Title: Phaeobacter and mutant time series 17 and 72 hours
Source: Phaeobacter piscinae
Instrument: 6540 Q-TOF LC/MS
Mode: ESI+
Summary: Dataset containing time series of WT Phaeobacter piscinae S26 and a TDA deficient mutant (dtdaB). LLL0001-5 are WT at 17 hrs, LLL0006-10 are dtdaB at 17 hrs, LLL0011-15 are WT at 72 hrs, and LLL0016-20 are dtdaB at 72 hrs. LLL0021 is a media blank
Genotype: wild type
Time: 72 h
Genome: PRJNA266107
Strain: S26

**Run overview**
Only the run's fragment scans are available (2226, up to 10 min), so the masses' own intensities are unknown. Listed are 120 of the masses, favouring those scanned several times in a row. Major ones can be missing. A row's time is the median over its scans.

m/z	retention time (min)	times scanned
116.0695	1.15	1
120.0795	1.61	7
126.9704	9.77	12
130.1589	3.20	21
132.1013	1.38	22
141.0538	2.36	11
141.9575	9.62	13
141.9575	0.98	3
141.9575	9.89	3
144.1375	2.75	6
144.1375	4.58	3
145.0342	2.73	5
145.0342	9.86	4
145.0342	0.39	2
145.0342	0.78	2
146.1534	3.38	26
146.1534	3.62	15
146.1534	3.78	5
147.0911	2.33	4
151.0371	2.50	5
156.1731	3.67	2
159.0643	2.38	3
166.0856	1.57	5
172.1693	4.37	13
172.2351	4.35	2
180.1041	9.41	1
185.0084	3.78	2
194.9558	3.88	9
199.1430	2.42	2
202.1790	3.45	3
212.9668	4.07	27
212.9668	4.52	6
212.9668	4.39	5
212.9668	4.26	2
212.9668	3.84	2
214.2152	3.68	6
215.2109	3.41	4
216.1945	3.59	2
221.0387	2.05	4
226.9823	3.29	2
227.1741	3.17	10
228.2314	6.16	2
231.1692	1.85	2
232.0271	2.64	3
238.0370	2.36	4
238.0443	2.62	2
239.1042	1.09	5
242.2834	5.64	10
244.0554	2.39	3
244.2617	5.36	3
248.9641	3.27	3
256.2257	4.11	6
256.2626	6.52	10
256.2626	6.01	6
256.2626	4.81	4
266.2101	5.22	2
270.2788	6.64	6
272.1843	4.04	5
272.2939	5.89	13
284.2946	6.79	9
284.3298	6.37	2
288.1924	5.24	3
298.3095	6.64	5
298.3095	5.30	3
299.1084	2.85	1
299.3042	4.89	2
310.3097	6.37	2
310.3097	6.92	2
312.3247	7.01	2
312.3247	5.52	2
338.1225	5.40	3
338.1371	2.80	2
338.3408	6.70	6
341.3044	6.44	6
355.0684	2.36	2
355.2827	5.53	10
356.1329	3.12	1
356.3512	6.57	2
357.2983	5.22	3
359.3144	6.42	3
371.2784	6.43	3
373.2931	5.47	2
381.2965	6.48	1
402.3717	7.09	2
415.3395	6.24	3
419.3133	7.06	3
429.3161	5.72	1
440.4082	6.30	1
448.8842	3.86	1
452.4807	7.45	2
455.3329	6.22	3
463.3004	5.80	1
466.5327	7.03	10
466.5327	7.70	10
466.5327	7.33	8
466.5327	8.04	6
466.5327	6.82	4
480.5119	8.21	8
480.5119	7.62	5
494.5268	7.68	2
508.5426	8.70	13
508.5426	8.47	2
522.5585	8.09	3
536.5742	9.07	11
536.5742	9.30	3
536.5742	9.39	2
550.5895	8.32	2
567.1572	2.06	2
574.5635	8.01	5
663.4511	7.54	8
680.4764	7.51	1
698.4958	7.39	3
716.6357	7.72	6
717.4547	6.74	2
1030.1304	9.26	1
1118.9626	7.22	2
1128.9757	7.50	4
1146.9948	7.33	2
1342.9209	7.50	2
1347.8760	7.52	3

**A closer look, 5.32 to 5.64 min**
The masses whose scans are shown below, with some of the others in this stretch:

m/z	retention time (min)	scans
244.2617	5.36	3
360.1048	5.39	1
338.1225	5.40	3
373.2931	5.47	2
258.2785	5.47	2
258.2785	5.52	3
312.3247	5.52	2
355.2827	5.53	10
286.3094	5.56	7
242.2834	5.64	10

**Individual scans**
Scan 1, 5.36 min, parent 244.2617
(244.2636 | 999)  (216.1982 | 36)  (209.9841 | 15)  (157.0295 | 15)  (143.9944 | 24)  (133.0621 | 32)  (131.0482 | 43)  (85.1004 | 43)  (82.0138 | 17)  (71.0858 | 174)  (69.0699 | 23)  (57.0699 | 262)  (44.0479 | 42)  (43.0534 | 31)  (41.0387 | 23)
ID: Composition C15H34NO+; not identified further.
Peaks:
- m/z 41.0387 C3H5+
- m/z 43.0534 C3H7+
- m/z 57.0699 C4H9+
- m/z 69.0699 C5H9+
- m/z 71.0858 C5H11+
- m/z 85.1004 C6H13+
- m/z 244.2636 C15H34NO+ (precursor)

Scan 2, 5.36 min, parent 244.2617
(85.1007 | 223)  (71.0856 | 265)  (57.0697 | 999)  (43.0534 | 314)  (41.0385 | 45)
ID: Composition C15H34NO+; not identified further.
Peaks:
- m/z 41.0385 C3H5+
- m/z 43.0534 C3H7+
- m/z 57.0697 C4H9+
- m/z 71.0856 C5H11+
- m/z 85.1007 C6H13+

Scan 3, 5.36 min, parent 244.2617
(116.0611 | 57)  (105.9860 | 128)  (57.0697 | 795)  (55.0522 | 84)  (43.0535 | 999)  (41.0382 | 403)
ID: Ion formula probably C15H34NO+.
Peaks:
- m/z 41.0382 C3H5+
- m/z 43.0535 C3H7+
- m/z 57.0697 C4H9+

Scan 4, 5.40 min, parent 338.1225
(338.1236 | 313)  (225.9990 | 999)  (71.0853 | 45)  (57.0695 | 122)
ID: Candidate ion formulas, none certain: C16H20NO7+, score 0.85. If C16H20NO7+: fragments: 71.0853 C5H11+, 57.0695 C4H9+. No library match.

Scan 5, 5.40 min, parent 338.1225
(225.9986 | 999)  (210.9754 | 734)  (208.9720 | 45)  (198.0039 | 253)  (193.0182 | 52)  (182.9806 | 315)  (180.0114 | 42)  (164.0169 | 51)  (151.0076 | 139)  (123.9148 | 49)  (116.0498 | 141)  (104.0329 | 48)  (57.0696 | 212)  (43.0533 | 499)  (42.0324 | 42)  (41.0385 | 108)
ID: By mass alone: 116.0498 C8H6N+, 57.0696 C4H9+, 43.0533 C3H7+, 41.0385 C3H5+. Candidate ion formulas, none certain: C17H24NO2S2+, score 0.22. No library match.

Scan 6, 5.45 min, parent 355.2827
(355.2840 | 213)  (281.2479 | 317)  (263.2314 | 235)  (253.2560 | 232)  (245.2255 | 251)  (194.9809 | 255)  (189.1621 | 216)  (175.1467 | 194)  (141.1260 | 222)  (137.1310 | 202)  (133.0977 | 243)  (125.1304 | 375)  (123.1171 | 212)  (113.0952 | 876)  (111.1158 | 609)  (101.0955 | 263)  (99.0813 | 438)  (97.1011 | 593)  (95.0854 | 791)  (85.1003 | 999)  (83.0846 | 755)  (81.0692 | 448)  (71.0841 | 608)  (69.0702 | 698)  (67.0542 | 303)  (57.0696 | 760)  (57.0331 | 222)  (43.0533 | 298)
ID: Composition C21H39O4+; not identified further.
Peaks:
- m/z 43.0533 C3H7+
- m/z 57.0331 C3H5O+
- m/z 57.0696 C4H9+
- m/z 67.0542 C5H7+
- m/z 69.0702 C5H9+
- m/z 81.0692 C6H9+
- m/z 83.0846 C6H11+
- m/z 85.1003 C6H13+
- m/z 95.0854 C7H11+
- m/z 97.1011 C7H13+
- m/z 99.0813 C6H11O+
- m/z 101.0955 C6H13O+
- m/z 111.1158 C8H15+
- m/z 113.0952 C7H13O+
- m/z 123.1171 C9H15+
- m/z 245.2255 C18H29+
- m/z 281.2479 C18H33O2+ (loss of C3H6O2)
- m/z 355.2840 C21H39O4+ (precursor)

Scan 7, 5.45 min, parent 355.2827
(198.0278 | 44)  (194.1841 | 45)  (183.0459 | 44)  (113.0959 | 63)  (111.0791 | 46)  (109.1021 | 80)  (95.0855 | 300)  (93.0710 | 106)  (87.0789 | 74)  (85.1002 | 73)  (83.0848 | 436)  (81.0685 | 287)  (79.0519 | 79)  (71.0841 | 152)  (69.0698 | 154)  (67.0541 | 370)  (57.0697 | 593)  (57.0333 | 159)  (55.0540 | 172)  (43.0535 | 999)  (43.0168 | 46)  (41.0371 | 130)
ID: Composition C21H39O4+; not identified further.
Peaks:
- m/z 43.0168 C2H3O+
- m/z 43.0535 C3H7+
- m/z 55.0540 C4H7+
- m/z 57.0333 C3H5O+
- m/z 57.0697 C4H9+
- m/z 67.0541 C5H7+
- m/z 69.0698 C5H9+
- m/z 83.0848 C6H11+
- m/z 85.1002 C6H13+
- m/z 95.0855 C7H11+
- m/z 109.1021 C8H13+
- m/z 113.0959 C7H13O+

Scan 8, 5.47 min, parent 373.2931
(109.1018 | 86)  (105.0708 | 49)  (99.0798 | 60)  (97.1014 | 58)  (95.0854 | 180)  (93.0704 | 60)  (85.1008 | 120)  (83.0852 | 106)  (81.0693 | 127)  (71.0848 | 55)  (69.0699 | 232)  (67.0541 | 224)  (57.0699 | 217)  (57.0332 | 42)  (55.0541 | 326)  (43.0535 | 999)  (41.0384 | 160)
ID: Ion formula probably C21H41O5+.
Peaks:
- m/z 41.0384 C3H5+
- m/z 43.0535 C3H7+
- m/z 55.0541 C4H7+
- m/z 57.0332 C3H5O+
- m/z 57.0699 C4H9+
- m/z 67.0541 C5H7+
- m/z 69.0699 C5H9+
- m/z 71.0848 C5H11+
- m/z 81.0693 C6H9+
- m/z 83.0852 C6H11+
- m/z 85.1008 C6H13+
- m/z 93.0704 C7H9+
- m/z 95.0854 C7H11+
- m/z 97.1014 C7H13+
- m/z 99.0798 C6H11O+
- m/z 105.0708 C8H9+
- m/z 109.1018 C8H13+

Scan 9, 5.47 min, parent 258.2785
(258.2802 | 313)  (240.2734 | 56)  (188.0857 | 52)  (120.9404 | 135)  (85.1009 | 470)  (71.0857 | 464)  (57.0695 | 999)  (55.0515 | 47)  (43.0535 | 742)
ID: Composition C16H36NO+; not identified further.
Peaks:
- m/z 43.0535 C3H7+
- m/z 57.0695 C4H9+
- m/z 71.0857 C5H11+
- m/z 85.1009 C6H13+
- m/z 258.2802 C16H36NO+ (precursor)

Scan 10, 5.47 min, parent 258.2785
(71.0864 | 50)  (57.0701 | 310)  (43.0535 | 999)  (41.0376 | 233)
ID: Composition C16H36NO+; not identified further.
Peaks:
- m/z 41.0376 C3H5+
- m/z 43.0535 C3H7+
- m/z 57.0701 C4H9+
- m/z 71.0864 C5H11+

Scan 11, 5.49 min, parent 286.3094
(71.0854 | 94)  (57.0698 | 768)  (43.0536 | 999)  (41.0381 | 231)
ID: Composition C18H40NO+; not identified further.
Peaks:
- m/z 41.0381 C3H5+
- m/z 43.0536 C3H7+
- m/z 57.0698 C4H9+
- m/z 71.0854 C5H11+

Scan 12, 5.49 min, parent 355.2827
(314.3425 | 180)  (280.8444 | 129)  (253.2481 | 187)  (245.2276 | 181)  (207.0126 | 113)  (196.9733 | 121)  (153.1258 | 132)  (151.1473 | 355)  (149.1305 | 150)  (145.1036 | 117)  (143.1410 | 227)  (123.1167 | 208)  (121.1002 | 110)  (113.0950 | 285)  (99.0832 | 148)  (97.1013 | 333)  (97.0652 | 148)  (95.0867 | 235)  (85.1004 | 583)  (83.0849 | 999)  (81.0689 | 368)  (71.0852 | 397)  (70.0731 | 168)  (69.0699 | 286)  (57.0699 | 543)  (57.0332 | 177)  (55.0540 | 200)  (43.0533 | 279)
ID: Likely formula C21H38O4 ([M+H]+, ion C21H39O4+).
Peaks:
- m/z 43.0533 C3H7+
- m/z 55.0540 C4H7+
- m/z 57.0332 C3H5O+
- m/z 57.0699 C4H9+
- m/z 69.0699 C5H9+
- m/z 71.0852 C5H11+
- m/z 81.0689 C6H9+
- m/z 83.0849 C6H11+
- m/z 85.1004 C6H13+
- m/z 97.0652 C6H9O+
- m/z 97.1013 C7H13+
- m/z 113.0950 C7H13O+
- m/z 121.1002 C9H13+
- m/z 123.1167 C9H15+
- m/z 151.1473 C11H19+
- m/z 245.2276 C18H29+

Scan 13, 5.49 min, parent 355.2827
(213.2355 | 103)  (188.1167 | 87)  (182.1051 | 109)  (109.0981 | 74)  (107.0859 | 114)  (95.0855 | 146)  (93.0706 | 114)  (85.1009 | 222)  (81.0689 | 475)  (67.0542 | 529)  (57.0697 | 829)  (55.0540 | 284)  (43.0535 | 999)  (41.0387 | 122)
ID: Composition C21H39O4+; not identified further.
Peaks:
- m/z 41.0387 C3H5+
- m/z 43.0535 C3H7+
- m/z 55.0540 C4H7+
- m/z 57.0697 C4H9+
- m/z 67.0542 C5H7+
- m/z 81.0689 C6H9+
- m/z 85.1009 C6H13+
- m/z 93.0706 C7H9+
- m/z 95.0855 C7H11+
- m/z 107.0859 C8H11+

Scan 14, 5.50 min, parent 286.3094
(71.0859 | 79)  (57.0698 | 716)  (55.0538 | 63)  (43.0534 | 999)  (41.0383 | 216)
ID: Composition C18H40NO+; not identified further.
Peaks:
- m/z 41.0383 C3H5+
- m/z 43.0534 C3H7+
- m/z 55.0538 C4H7+
- m/z 57.0698 C4H9+
- m/z 71.0859 C5H11+

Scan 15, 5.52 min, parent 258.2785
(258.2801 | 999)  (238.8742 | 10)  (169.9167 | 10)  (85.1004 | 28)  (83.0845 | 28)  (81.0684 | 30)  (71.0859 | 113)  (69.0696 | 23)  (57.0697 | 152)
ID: Composition C16H36NO+; not identified further.
Peaks:
- m/z 57.0697 C4H9+
- m/z 69.0696 C5H9+
- m/z 71.0859 C5H11+
- m/z 83.0845 C6H11+
- m/z 85.1004 C6H13+
- m/z 258.2801 C16H36NO+ (precursor)

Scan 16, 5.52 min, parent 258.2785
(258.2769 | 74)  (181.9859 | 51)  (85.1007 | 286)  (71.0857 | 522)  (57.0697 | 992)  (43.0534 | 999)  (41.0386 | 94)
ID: Composition C16H36NO+; not identified further.
Peaks:
- m/z 41.0386 C3H5+
- m/z 43.0534 C3H7+
- m/z 57.0697 C4H9+
- m/z 71.0857 C5H11+
- m/z 85.1007 C6H13+
- m/z 258.2769 C16H36NO+ (precursor)

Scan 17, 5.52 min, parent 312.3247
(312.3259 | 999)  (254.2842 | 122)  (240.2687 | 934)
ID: Composition C20H42NO+; not identified further.
Peaks:
- m/z 240.2687 C16H34N+ (loss of C4H8O)
- m/z 254.2842 C17H36N+ (loss of C3H6O)
- m/z 312.3259 C20H42NO+ (precursor)

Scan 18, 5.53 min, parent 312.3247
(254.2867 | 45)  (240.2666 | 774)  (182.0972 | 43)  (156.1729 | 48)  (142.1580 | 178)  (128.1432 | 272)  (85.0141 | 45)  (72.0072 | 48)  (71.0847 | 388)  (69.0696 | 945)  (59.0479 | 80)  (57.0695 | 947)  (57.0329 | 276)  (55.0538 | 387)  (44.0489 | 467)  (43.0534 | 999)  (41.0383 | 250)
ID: Likely formula C20H41NO ([M+H]+, ion C20H42NO+).
Peaks:
- m/z 41.0383 C3H5+
- m/z 43.0534 C3H7+
- m/z 44.0489 C2H6N+
- m/z 55.0538 C4H7+
- m/z 57.0329 C3H5O+
- m/z 57.0695 C4H9+
- m/z 59.0479 C3H7O+
- m/z 69.0696 C5H9+
- m/z 71.0847 C5H11+
- m/z 128.1432 C8H18N+
- m/z 142.1580 C9H20N+
- m/z 240.2666 C16H34N+ (loss of C4H8O)

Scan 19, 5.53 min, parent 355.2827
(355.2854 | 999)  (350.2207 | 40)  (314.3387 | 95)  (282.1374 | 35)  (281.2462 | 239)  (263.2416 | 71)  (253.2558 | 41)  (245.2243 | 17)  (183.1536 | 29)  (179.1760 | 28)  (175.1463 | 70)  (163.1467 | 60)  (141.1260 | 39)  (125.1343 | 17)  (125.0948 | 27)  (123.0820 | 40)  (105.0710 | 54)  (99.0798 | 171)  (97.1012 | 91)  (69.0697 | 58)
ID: Composition C21H39O4+; not identified further. A better scan would help confirm this.

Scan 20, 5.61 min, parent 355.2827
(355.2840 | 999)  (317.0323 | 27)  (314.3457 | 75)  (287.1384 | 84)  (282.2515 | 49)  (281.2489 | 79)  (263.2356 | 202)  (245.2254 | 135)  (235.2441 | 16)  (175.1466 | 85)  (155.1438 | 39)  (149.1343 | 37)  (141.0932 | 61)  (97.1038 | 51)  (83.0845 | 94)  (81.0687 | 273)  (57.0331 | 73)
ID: Composition C21H39O4+; not identified further.
Peaks:
- m/z 57.0331 C3H5O+
- m/z 81.0687 C6H9+
- m/z 83.0845 C6H11+
- m/z 155.1438 C10H19O+
- m/z 245.2254 C18H29+
- m/z 263.2356 C18H31O+ (loss of C3H8O3)
- m/z 281.2489 C18H33O2+ (loss of C3H6O2)
- m/z 355.2840 C21H39O4+ (precursor)

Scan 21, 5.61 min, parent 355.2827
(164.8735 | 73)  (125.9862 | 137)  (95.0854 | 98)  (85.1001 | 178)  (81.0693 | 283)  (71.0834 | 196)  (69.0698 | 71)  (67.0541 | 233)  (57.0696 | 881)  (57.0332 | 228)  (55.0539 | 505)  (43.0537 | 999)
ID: Likely formula C21H38O4 ([M+H]+, ion C21H39O4+).
Peaks:
- m/z 43.0537 C3H7+
- m/z 55.0539 C4H7+
- m/z 57.0332 C3H5O+
- m/z 57.0696 C4H9+
- m/z 67.0541 C5H7+
- m/z 69.0698 C5H9+
- m/z 81.0693 C6H9+
- m/z 85.1001 C6H13+
- m/z 95.0854 C7H11+

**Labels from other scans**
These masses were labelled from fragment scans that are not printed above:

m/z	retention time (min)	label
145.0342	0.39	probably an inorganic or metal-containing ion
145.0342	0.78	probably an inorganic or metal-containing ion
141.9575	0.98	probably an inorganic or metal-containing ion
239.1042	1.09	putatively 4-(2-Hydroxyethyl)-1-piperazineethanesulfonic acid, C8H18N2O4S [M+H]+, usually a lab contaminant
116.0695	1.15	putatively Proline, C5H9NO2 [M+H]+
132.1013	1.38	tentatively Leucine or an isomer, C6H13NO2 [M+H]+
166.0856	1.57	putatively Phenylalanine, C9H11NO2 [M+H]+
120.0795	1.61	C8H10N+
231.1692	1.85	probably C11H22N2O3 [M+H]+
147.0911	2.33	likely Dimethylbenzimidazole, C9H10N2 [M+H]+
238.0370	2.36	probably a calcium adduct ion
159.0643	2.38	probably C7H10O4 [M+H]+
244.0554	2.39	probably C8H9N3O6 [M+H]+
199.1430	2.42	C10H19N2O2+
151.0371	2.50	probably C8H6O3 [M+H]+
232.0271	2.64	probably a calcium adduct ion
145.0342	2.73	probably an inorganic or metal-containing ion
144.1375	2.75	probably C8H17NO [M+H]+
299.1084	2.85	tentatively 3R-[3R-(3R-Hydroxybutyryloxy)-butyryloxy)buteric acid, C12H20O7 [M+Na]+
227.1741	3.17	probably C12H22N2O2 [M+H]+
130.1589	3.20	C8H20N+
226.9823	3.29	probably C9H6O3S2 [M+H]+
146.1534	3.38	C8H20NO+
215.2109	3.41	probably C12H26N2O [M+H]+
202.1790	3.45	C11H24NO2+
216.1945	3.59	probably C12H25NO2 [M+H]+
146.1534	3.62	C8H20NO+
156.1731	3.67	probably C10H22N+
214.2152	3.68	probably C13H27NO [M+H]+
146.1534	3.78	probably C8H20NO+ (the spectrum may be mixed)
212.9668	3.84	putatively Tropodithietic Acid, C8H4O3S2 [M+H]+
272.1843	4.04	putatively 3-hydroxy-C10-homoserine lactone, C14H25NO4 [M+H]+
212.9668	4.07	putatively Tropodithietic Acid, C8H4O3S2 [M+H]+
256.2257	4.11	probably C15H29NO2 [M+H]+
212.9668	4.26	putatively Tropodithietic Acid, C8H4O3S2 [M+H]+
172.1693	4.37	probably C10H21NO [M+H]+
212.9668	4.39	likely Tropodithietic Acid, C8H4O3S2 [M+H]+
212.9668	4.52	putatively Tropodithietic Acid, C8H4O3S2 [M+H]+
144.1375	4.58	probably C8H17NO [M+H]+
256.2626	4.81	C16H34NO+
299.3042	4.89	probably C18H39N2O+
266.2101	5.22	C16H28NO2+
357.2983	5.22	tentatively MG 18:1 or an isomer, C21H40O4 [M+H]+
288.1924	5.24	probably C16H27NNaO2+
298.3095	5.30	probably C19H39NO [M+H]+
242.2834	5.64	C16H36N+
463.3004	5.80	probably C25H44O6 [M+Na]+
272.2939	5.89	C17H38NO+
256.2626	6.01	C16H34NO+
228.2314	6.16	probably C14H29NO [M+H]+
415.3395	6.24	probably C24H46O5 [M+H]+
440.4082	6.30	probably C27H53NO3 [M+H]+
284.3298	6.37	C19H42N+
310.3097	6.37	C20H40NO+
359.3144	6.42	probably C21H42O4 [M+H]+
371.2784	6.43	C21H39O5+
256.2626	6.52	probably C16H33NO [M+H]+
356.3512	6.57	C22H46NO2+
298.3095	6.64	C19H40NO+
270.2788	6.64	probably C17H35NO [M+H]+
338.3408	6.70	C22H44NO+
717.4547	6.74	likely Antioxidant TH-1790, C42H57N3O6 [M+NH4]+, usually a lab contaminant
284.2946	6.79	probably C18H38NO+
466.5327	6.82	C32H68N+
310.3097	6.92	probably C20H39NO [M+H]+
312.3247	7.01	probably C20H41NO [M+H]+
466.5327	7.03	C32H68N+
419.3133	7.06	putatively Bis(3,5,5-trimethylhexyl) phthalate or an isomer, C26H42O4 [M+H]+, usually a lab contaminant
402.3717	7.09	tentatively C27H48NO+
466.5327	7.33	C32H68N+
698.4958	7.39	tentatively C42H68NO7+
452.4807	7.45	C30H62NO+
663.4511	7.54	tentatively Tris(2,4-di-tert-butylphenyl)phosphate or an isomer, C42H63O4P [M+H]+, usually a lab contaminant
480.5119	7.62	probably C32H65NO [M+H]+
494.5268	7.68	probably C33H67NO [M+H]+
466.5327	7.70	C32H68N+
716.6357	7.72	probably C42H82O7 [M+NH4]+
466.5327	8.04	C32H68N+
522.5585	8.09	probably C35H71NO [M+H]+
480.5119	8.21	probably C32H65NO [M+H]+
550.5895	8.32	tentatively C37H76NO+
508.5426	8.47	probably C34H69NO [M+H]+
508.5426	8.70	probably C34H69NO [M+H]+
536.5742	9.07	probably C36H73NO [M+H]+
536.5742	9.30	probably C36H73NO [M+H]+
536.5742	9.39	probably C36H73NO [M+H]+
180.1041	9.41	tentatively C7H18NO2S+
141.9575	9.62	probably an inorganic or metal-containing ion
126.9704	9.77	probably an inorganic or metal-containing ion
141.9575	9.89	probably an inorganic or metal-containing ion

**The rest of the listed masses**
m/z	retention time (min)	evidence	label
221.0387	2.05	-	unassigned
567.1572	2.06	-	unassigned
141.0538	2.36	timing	probably [M+H-H2O]+ of the molecule that gives 159.0643 (C7H10O4)
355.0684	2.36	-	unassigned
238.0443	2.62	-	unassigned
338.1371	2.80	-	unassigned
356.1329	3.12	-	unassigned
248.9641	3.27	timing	probably [M+Na]+ of the molecule that gives 226.9823 (C9H6O3S2)
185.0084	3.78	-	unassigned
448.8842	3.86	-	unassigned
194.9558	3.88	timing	probably [M+H-H2O]+ of the molecule that gives 212.9668 (putatively Tropodithietic Acid)
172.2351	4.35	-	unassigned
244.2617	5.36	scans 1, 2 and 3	C15H34NO+
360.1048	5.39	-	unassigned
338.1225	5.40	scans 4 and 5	unassigned
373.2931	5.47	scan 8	tentatively C21H41O5+
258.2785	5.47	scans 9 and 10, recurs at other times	C16H36NO+ (perhaps background, or a peak's tail)
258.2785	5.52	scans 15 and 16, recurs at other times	C16H36NO+ (perhaps background, or a peak's tail)
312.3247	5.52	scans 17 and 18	probably C20H41NO [M+H]+
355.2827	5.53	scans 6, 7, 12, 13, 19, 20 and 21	probably C21H38O4 [M+H]+
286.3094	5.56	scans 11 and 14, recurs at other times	C18H40NO+ (perhaps background, or a peak's tail)
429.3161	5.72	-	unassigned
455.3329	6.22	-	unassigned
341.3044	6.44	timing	probably [M+H-H2O]+ of the molecule that gives 359.3144 (C21H42O4)
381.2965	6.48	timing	probably [M+Na]+ of the molecule that gives 359.3144 (C21H42O4)
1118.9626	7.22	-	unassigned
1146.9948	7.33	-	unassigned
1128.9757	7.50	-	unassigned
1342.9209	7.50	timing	probably [2M+NH4]+ of the molecule that gives 663.4511 (tentatively Tris(2,4-di-tert-butylphenyl)phosphate or an isomer), usually a lab contaminant
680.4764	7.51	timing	probably [M+NH4]+ of the molecule that gives 663.4511 (tentatively Tris(2,4-di-tert-butylphenyl)phosphate or an isomer), usually a lab contaminant
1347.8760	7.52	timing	probably [2M+Na]+ of the molecule that gives 663.4511 (tentatively Tris(2,4-di-tert-butylphenyl)phosphate or an isomer), usually a lab contaminant
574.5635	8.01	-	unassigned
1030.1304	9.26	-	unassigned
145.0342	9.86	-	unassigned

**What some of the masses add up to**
- At 2.38 min, 2 masses probably come from one molecule, C7H10O4: 159.0643 [M+H]+ and 141.0538 [M+H-H2O]+.
- At 3.29 min, 2 masses probably come from one molecule, C9H6O3S2: 226.9823 [M+H]+ and 248.9641 [M+Na]+.
- At 3.84 min, 2 masses probably come from one molecule, putatively Tropodithietic Acid (C8H4O3S2): 212.9668 [M+H]+ and 194.9558 [M+H-H2O]+.
- At 6.42 min, 3 masses probably come from one molecule, C21H42O4: 359.3144 [M+H]+, 381.2965 [M+Na]+ and 341.3044 [M+H-H2O]+.
- At 7.54 min, 4 masses probably come from one molecule, tentatively Tris(2,4-di-tert-butylphenyl)phosphate or an isomer (C42H63O4P), usually a lab contaminant: 663.4511 [M+H]+, 680.4764 [M+NH4]+, 1347.8760 [2M+Na]+ and 1342.9209 [2M+NH4]+.